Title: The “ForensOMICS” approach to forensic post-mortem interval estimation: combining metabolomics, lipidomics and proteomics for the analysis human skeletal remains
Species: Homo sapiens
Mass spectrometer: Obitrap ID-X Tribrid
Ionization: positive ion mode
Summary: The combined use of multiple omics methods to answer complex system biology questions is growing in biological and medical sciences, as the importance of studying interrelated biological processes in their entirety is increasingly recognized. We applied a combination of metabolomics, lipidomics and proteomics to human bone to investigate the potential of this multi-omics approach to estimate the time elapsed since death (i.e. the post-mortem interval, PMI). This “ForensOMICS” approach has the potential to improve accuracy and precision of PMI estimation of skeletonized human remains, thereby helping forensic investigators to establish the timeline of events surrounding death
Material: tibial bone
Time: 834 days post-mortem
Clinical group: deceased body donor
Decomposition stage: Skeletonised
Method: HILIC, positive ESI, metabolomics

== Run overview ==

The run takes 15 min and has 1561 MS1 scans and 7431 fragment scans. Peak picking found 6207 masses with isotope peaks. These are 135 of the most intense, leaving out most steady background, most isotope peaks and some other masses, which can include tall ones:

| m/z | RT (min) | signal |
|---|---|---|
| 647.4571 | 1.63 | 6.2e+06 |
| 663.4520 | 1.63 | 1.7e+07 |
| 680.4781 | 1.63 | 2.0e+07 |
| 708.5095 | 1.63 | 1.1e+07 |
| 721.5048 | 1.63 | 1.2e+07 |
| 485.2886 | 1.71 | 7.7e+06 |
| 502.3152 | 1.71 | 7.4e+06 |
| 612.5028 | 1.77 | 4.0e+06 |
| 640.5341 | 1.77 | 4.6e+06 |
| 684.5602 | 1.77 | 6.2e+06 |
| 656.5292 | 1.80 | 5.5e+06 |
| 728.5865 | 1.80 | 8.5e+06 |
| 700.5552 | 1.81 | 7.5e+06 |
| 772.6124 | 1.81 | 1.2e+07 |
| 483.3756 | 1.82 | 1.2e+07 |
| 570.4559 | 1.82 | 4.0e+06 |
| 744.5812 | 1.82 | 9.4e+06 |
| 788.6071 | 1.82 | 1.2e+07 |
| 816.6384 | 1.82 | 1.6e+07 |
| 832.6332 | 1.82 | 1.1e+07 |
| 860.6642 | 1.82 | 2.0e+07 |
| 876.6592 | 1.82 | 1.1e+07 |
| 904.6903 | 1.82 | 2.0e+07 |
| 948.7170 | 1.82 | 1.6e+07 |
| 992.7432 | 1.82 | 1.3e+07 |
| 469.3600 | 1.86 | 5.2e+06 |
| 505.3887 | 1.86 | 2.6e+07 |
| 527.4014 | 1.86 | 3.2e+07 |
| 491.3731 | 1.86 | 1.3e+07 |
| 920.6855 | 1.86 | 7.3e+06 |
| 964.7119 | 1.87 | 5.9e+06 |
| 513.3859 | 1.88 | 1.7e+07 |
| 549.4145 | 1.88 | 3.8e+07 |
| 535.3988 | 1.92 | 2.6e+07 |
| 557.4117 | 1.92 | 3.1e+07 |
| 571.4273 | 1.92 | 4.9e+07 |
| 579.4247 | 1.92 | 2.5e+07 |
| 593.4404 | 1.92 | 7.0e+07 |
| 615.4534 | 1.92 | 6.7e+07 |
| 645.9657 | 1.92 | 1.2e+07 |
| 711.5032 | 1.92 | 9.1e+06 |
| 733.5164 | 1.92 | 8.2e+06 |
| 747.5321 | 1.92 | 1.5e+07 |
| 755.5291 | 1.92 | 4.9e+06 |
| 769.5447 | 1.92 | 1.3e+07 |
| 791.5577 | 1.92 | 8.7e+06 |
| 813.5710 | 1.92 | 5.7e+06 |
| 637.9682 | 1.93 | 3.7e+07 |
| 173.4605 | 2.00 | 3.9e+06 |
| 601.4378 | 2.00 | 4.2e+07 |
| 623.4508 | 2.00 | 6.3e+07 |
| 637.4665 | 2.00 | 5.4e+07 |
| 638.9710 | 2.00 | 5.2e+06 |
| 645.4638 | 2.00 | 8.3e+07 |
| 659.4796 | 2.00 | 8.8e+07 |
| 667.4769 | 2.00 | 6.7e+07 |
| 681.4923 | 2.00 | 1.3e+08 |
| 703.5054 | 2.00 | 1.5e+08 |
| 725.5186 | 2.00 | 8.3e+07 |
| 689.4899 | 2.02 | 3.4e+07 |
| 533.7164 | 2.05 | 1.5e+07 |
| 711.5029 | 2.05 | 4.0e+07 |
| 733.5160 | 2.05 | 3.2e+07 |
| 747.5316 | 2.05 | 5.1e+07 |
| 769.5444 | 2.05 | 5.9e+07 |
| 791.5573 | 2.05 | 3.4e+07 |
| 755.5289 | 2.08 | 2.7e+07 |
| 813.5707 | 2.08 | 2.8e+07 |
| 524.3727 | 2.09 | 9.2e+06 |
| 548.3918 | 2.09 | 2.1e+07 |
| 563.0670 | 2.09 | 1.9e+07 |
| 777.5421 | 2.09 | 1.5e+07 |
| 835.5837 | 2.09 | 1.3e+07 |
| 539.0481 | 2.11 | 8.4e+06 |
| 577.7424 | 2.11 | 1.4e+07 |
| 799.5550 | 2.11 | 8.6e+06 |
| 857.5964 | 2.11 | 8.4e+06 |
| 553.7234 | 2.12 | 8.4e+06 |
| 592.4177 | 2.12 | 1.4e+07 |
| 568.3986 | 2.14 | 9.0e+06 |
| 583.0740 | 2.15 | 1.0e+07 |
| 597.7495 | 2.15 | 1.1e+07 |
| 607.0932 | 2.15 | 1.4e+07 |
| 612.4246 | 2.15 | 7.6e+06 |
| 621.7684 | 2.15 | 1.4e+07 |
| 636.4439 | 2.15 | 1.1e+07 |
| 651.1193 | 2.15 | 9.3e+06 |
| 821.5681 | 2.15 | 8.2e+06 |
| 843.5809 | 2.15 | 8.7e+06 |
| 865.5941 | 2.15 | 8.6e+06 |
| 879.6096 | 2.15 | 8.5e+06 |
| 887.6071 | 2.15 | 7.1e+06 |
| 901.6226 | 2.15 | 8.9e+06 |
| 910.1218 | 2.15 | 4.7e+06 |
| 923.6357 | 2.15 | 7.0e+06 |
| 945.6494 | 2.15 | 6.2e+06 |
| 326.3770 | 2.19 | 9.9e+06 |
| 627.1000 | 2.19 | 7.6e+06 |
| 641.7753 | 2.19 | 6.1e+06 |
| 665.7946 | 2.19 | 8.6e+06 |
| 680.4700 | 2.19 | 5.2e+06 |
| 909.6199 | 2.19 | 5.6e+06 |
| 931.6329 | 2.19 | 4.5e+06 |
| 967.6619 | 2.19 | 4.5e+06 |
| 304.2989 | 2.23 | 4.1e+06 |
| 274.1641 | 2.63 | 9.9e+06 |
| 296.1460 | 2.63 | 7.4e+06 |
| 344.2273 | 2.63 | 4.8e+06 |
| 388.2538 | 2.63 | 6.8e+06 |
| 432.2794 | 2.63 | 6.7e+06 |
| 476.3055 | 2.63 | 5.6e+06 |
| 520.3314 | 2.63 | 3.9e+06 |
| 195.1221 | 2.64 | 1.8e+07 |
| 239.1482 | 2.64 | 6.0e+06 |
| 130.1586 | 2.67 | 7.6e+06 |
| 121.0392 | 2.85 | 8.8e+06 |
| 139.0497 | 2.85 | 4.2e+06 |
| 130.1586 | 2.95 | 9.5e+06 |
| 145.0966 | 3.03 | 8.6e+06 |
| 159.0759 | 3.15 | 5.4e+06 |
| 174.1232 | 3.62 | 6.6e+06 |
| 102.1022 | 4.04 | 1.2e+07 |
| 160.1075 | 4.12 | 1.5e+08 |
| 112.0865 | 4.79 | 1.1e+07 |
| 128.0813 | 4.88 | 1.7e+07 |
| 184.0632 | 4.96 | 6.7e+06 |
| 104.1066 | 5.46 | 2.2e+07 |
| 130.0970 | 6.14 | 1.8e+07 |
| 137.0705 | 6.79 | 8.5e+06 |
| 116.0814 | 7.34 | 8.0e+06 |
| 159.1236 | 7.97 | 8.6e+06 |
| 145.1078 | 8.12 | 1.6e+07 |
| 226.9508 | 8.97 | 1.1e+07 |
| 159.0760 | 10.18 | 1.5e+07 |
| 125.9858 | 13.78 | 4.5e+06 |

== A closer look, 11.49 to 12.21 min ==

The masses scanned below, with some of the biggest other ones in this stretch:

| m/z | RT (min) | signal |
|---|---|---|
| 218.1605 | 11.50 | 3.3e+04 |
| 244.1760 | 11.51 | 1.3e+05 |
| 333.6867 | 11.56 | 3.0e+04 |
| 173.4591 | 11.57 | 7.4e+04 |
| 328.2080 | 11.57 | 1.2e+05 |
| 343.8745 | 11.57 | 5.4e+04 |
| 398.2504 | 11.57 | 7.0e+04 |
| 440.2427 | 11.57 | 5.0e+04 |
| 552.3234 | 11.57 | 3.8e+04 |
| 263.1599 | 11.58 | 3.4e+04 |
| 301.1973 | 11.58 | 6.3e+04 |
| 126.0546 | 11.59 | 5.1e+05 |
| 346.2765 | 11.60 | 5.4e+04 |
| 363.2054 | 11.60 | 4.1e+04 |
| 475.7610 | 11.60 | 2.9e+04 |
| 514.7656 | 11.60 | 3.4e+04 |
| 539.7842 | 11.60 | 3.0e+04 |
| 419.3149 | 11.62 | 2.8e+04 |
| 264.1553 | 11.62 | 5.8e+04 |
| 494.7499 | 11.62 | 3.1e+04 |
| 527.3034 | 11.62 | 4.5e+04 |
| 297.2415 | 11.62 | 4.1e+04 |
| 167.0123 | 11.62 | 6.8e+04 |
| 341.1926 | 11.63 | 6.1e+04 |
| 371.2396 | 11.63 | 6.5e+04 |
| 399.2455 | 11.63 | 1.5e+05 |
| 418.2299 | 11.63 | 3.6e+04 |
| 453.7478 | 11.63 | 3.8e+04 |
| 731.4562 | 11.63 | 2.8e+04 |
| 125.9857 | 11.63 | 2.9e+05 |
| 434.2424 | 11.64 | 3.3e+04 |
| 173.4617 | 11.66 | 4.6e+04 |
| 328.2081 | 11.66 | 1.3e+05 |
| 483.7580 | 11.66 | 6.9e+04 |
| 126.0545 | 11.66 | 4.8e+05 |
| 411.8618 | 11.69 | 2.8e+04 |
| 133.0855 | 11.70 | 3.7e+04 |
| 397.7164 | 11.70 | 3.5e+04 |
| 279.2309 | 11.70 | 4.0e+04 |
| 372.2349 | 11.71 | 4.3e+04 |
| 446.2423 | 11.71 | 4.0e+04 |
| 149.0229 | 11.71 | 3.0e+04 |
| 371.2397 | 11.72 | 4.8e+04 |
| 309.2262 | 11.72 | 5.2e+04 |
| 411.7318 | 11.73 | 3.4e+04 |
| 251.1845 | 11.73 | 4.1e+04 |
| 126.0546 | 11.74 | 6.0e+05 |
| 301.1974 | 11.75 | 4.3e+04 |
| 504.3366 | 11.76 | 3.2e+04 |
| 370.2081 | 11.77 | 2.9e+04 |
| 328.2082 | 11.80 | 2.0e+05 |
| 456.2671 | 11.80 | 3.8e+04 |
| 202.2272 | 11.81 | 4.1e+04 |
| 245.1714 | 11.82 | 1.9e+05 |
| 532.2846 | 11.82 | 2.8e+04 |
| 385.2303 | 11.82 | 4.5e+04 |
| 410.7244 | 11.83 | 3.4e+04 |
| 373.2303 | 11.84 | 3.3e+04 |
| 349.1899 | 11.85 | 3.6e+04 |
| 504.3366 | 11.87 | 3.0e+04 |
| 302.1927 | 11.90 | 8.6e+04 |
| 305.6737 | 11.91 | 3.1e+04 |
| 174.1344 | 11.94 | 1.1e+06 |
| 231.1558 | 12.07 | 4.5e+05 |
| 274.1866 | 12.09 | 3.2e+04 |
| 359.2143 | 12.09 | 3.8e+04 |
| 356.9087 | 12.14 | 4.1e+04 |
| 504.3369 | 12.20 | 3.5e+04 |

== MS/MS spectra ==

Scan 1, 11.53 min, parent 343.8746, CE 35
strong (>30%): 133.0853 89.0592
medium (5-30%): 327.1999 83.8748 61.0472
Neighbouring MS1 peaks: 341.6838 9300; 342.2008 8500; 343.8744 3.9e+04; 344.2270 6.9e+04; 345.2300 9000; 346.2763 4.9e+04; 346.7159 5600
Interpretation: No confident formula. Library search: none. The spectrum may be mixed.

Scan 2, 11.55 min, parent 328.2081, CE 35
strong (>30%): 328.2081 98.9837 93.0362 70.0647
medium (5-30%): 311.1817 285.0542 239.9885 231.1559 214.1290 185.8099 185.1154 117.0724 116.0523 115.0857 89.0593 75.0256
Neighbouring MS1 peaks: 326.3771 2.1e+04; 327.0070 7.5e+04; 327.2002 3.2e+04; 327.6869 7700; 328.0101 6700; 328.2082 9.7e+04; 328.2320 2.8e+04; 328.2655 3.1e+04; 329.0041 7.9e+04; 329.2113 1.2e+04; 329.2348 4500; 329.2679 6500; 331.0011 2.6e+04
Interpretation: [M+H]+ of C13H25N7O3; a weak lead is NC(=O)CNC(=O)C(CCCN=C(N)N)NC(=O)C1CCCN1 or something close to it. A better scan would help confirm this. Confidence 0.51.
Peaks:
  328.2081: C13H26N7O3+ (precursor)
  311.1817: C13H23N6O3+
  231.1559: C8H19N6O2+
  214.1290: C8H16N5O2+
  115.0857: C5H11N2O+
  70.0647: C4H8N+
Ranked candidates for C13H25N7O3 [M+H]+:
  NC(=O)CNC(=O)C(CCCN=C(N)N)NC(=O)C1CCCN1 (32%)
  not listed (68%)

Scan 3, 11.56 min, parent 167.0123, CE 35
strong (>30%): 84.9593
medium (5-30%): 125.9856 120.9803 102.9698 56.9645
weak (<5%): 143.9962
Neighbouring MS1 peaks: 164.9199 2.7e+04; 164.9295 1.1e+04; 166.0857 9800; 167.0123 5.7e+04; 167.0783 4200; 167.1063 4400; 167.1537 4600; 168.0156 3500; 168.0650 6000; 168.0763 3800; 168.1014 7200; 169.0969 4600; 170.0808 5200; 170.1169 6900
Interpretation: Likely calcium adduct ion: CaC5H7N2O2+. Confidence 0.75.

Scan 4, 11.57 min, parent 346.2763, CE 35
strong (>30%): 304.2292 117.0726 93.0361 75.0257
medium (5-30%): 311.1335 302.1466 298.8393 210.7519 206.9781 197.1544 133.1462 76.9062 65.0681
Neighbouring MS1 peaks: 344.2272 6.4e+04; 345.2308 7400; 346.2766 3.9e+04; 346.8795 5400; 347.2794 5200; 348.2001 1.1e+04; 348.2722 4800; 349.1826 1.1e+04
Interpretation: Ion formula probably C19H40NO2S+. A better scan would help confirm this. Confidence 0.78.
Peaks:
  304.2292: C16H34NO2S+
  117.0726: C6H13S+
  93.0361: C3H9OS+
  75.0257: C3H7S+

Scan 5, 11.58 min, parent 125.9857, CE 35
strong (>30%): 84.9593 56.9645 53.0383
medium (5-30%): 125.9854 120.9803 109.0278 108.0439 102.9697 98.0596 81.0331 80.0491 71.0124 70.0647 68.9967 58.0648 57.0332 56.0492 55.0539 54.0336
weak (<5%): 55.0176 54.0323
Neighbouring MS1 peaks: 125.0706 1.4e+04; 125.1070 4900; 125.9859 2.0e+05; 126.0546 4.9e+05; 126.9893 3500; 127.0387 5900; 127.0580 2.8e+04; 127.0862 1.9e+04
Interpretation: No confident formula. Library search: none. The spectrum may be mixed.

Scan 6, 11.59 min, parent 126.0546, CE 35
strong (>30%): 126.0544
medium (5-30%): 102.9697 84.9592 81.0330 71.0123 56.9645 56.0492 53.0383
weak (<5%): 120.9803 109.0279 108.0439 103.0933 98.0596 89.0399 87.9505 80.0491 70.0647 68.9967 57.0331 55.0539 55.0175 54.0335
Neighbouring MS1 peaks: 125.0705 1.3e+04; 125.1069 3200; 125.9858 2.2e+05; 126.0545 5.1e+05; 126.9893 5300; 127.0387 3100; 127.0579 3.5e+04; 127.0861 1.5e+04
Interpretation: Likely formula C6H7NO2 ([M+H]+, ion C6H8NO2+).

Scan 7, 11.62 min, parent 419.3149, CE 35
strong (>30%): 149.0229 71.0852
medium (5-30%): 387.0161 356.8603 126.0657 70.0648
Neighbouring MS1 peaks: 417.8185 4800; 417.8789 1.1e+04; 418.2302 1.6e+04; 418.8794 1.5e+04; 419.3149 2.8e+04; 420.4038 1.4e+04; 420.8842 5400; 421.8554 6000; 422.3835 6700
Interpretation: No confident formula. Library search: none.

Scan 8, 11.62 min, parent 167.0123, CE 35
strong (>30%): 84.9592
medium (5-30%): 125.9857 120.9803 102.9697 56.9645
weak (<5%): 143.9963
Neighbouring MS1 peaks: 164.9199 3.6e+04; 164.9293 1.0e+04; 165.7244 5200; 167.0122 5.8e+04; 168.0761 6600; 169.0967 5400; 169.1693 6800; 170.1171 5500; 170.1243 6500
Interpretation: Likely calcium adduct ion: CaC5H7N2O2+. Confidence 0.75.

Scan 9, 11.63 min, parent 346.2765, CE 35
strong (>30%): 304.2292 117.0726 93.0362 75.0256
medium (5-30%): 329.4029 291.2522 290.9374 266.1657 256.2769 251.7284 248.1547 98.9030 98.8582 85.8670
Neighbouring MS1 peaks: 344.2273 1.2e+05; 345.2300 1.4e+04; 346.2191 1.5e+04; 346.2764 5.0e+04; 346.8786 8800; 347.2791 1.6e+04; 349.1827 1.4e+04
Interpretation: Ion formula probably C19H40NO2S+. A better scan would help confirm this. Confidence 0.78.
Peaks:
  304.2292: C16H34NO2S+
  117.0726: C6H13S+
  93.0362: C3H9OS+
  75.0256: C3H7S+

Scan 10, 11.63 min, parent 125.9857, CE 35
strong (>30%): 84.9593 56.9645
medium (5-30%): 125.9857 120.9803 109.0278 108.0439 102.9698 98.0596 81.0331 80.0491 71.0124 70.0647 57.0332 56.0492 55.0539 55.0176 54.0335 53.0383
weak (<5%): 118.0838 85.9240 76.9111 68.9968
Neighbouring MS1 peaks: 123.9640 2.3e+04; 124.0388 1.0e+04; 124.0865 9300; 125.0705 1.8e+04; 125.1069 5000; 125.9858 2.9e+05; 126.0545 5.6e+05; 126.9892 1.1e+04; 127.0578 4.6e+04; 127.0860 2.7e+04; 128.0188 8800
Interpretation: Likely calcium adduct ion: CaC3H4NO2+. Confidence 0.65. The spectrum may be mixed.

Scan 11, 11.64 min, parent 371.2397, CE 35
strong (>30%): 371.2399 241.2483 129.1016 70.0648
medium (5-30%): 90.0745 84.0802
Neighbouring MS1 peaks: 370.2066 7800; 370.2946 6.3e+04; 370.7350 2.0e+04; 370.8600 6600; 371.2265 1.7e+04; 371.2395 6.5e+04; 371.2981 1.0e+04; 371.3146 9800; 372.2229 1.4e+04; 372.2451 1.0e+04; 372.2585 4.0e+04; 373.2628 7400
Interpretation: No confident formula. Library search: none.

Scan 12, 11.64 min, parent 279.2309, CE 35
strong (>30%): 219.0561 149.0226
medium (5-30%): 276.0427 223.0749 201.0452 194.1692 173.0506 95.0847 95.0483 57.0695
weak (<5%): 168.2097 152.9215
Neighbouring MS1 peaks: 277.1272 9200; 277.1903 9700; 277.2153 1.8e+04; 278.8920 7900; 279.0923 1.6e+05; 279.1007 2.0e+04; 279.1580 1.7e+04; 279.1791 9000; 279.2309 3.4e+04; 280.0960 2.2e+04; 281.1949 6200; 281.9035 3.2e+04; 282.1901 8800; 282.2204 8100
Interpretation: Ion formula probably C18H31O2+. Another ion of the same compound would help confirm this. The spectrum may be mixed.

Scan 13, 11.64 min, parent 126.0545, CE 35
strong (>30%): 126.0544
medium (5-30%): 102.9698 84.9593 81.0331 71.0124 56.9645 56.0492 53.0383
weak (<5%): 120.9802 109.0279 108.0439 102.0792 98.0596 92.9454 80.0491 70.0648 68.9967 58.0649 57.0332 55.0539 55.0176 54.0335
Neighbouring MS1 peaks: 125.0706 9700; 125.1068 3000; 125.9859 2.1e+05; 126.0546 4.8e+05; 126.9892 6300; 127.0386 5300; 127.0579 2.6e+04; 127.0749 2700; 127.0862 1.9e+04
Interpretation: Likely formula C6H7NO2 ([M+H]+, ion C6H8NO2+).

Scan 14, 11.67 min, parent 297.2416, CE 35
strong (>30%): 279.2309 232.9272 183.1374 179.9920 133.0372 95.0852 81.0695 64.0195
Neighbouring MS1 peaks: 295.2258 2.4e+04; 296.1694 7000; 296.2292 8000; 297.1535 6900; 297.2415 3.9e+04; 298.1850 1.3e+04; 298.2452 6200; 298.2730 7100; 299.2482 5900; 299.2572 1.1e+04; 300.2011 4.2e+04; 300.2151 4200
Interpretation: Composition C18H33O3+; not identified further. Confidence 0.93.
Peaks:
  279.2309: C18H31O2+
  183.1374: C11H19O2+
  95.0852: C7H11+
  81.0695: C6H9+

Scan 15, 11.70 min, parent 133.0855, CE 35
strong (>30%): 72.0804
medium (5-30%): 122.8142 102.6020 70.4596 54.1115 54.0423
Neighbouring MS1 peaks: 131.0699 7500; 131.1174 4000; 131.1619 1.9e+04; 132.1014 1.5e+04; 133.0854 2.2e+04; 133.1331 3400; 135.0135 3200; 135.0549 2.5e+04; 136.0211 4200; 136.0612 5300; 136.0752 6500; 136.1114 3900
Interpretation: Composition C6H13O3+; not identified further. A better scan would help confirm this. Much of the strong signal is not assigned to this ion.

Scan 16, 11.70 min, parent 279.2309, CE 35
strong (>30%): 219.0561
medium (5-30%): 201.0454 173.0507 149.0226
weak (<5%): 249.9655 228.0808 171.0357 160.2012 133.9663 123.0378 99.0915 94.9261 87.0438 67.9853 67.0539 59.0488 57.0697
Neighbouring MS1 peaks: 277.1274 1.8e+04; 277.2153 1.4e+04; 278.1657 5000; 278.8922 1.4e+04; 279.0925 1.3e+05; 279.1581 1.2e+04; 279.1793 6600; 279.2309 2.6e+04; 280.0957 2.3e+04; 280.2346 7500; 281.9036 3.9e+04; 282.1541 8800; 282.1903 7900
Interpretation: Composition C18H31O2+; not identified further. A better scan would help confirm this. The spectrum may be mixed.

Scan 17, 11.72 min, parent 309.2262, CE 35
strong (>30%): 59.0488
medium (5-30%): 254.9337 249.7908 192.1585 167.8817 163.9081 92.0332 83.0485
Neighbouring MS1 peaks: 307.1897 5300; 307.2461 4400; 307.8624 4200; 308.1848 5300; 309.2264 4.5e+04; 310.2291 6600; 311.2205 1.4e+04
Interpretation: [M+H]+ of C15H32O6; a weak lead is PPG (5), CC(O)COC(C)COC(C)COC(C)COC(C)CO or something close to it. Confidence 0.52.
Peaks:
  83.0485: C5H7O+
  59.0488: C3H7O+
Ranked candidates for C15H32O6 [M+H]+:
  PPG (5), CC(O)COC(C)COC(C)COC(C)COC(C)CO (44%)
  not listed (56%)

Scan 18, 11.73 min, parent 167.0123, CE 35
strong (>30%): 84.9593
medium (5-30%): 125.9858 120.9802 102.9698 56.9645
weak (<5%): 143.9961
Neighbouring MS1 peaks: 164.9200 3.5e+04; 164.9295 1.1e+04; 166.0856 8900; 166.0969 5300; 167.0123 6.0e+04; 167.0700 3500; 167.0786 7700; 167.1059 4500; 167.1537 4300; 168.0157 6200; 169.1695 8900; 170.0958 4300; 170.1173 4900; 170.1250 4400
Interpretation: Likely calcium adduct ion: CaC5H7N2O2+. Confidence 0.75.

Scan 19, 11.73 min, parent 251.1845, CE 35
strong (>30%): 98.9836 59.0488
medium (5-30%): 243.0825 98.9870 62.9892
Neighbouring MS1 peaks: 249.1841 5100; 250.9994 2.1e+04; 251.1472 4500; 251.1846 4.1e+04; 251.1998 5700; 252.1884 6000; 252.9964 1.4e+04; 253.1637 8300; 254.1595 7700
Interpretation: Composition C12H27O5+; not identified further. A better scan would help confirm this. Much of the strong signal is not assigned to this ion.

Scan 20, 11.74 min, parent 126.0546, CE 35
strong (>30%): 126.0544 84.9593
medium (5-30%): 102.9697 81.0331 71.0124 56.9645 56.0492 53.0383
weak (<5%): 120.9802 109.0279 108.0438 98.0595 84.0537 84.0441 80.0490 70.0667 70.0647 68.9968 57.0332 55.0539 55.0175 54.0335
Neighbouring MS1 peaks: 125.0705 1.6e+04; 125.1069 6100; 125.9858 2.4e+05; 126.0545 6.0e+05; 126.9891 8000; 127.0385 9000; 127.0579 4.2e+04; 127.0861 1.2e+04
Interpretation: Likely formula C6H7NO2 ([M+H]+, ion C6H8NO2+).

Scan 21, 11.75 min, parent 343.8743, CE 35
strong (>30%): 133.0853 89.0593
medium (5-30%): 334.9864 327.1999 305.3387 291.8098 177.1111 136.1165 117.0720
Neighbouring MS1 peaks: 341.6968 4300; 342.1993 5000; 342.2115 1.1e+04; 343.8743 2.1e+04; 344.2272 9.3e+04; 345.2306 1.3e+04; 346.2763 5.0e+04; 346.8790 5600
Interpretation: No confident formula. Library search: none. The spectrum may be mixed.

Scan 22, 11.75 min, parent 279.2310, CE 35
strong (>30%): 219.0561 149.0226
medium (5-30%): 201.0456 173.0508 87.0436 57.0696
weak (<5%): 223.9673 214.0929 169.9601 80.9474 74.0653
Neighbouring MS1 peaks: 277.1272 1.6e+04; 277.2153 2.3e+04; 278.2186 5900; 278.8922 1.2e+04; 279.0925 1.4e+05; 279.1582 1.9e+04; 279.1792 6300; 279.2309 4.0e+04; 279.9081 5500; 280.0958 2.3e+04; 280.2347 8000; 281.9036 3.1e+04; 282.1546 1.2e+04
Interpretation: Composition C18H31O2+; not identified further. A better scan would help confirm this. The spectrum may be mixed.

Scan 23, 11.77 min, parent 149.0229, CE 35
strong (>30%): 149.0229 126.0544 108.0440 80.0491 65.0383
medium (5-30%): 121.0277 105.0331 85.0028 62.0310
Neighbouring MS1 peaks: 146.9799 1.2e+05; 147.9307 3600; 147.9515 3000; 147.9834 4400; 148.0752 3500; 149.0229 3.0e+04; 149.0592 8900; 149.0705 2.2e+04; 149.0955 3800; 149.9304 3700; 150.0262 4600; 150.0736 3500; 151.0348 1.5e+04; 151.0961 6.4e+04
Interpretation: Composition C8H5O3+; not identified further. Much of the strong signal is not assigned to this ion. The spectrum may be mixed.

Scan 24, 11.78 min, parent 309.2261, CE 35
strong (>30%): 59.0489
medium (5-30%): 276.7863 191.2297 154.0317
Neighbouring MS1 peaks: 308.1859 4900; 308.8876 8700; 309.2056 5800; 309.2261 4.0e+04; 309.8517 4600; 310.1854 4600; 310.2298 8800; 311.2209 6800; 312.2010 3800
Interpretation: Ion formula probably C15H33O6+. Confidence 0.64.
Peaks:
  59.0489: C3H7O+
Ranked candidates for C15H32O6 [M+H]+:
  PPG (5), CC(O)COC(C)COC(C)COC(C)COC(C)CO (36%)
  not listed (64%)

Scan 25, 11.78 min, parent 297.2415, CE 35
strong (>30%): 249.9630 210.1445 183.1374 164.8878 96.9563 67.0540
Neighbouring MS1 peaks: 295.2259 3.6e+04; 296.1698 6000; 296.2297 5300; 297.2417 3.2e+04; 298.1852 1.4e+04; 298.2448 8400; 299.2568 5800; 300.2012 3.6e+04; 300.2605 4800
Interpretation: Ion formula probably C18H33O3+. Much of the strong signal is not assigned to this ion.

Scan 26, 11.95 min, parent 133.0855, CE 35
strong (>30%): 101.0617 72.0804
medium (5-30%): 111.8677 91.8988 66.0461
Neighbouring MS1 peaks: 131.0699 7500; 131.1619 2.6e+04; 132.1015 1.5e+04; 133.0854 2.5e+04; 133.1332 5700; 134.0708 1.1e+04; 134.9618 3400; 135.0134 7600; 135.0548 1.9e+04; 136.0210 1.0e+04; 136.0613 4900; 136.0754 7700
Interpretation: Ion formula probably C6H13O3+. Much of the strong signal is not assigned to this ion.

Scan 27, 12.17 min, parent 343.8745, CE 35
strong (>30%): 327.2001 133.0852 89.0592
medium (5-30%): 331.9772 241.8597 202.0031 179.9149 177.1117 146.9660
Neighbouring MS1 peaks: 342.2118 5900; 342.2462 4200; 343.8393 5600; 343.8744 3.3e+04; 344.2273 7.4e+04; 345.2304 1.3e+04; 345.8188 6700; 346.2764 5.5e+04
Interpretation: No confident formula. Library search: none. The spectrum may be mixed.

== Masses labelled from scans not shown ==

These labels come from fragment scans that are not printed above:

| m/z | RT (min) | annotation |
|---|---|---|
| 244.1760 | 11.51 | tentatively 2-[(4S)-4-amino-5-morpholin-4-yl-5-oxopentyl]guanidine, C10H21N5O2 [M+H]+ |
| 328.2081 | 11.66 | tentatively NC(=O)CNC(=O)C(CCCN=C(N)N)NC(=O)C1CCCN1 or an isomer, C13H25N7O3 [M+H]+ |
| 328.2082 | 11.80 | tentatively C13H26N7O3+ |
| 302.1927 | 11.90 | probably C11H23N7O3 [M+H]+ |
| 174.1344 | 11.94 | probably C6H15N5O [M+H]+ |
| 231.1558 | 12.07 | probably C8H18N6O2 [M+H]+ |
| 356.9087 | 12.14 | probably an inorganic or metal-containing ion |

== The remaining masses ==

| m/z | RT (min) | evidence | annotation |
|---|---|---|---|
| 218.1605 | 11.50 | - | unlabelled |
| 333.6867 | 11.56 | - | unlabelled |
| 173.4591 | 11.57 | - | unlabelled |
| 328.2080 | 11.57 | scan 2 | tentatively NC(=O)CNC(=O)C(CCCN=C(N)N)NC(=O)C1CCCN1 or an isomer, C13H25N7O3 [M+H]+ |
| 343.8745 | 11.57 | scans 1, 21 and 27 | unlabelled |
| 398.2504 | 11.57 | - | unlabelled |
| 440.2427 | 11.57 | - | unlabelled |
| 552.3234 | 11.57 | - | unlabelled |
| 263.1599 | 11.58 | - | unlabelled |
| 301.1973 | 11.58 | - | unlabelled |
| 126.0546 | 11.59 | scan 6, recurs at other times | probably C6H7NO2 [M+H]+ (perhaps background, or a peak's tail) |
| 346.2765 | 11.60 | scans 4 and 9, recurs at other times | tentatively C19H40NO2S+ (perhaps background, or a peak's tail) |
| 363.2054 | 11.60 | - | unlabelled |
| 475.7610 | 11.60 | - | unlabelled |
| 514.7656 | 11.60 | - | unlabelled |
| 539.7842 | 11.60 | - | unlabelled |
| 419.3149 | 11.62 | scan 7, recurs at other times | unlabelled (perhaps background, or a peak's tail) |
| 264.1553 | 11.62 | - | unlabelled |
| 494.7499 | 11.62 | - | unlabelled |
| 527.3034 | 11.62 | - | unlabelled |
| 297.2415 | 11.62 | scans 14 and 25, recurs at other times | C18H33O3+ (perhaps background, or a peak's tail) |
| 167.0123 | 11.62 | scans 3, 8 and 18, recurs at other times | probably a calcium adduct ion (perhaps background, or a peak's tail) |
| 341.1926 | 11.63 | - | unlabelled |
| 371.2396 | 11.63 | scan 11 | unlabelled |
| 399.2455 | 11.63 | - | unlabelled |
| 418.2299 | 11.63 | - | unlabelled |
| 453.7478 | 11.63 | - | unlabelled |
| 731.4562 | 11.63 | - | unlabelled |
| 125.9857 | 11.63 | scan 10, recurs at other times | probably a calcium adduct ion (perhaps background, or a peak's tail) |
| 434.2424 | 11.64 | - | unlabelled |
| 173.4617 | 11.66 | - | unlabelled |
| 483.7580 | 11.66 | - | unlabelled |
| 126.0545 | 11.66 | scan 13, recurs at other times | probably C6H7NO2 [M+H]+ (perhaps background, or a peak's tail) |
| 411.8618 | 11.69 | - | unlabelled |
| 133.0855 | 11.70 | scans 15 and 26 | probably C6H13O3+ (the spectrum may be mixed) |
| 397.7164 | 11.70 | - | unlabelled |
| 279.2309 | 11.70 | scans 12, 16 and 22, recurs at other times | tentatively C18H31O2+ (the spectrum may be mixed) (perhaps background, or a peak's tail) |
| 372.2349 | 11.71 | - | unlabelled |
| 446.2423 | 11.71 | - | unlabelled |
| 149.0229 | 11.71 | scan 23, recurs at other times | probably C8H5O3+ (the spectrum may be mixed) (perhaps background, or a peak's tail) |
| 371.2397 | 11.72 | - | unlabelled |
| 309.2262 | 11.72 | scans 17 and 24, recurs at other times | tentatively PPG (5) or an isomer, C15H32O6 [M+H]+, usually a lab contaminant (perhaps background, or a peak's tail) |
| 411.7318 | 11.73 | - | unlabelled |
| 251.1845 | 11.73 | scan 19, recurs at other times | probably C12H27O5+ (the spectrum may be mixed) (perhaps background, or a peak's tail) |
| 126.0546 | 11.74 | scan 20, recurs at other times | probably C6H7NO2 [M+H]+ (perhaps background, or a peak's tail) |
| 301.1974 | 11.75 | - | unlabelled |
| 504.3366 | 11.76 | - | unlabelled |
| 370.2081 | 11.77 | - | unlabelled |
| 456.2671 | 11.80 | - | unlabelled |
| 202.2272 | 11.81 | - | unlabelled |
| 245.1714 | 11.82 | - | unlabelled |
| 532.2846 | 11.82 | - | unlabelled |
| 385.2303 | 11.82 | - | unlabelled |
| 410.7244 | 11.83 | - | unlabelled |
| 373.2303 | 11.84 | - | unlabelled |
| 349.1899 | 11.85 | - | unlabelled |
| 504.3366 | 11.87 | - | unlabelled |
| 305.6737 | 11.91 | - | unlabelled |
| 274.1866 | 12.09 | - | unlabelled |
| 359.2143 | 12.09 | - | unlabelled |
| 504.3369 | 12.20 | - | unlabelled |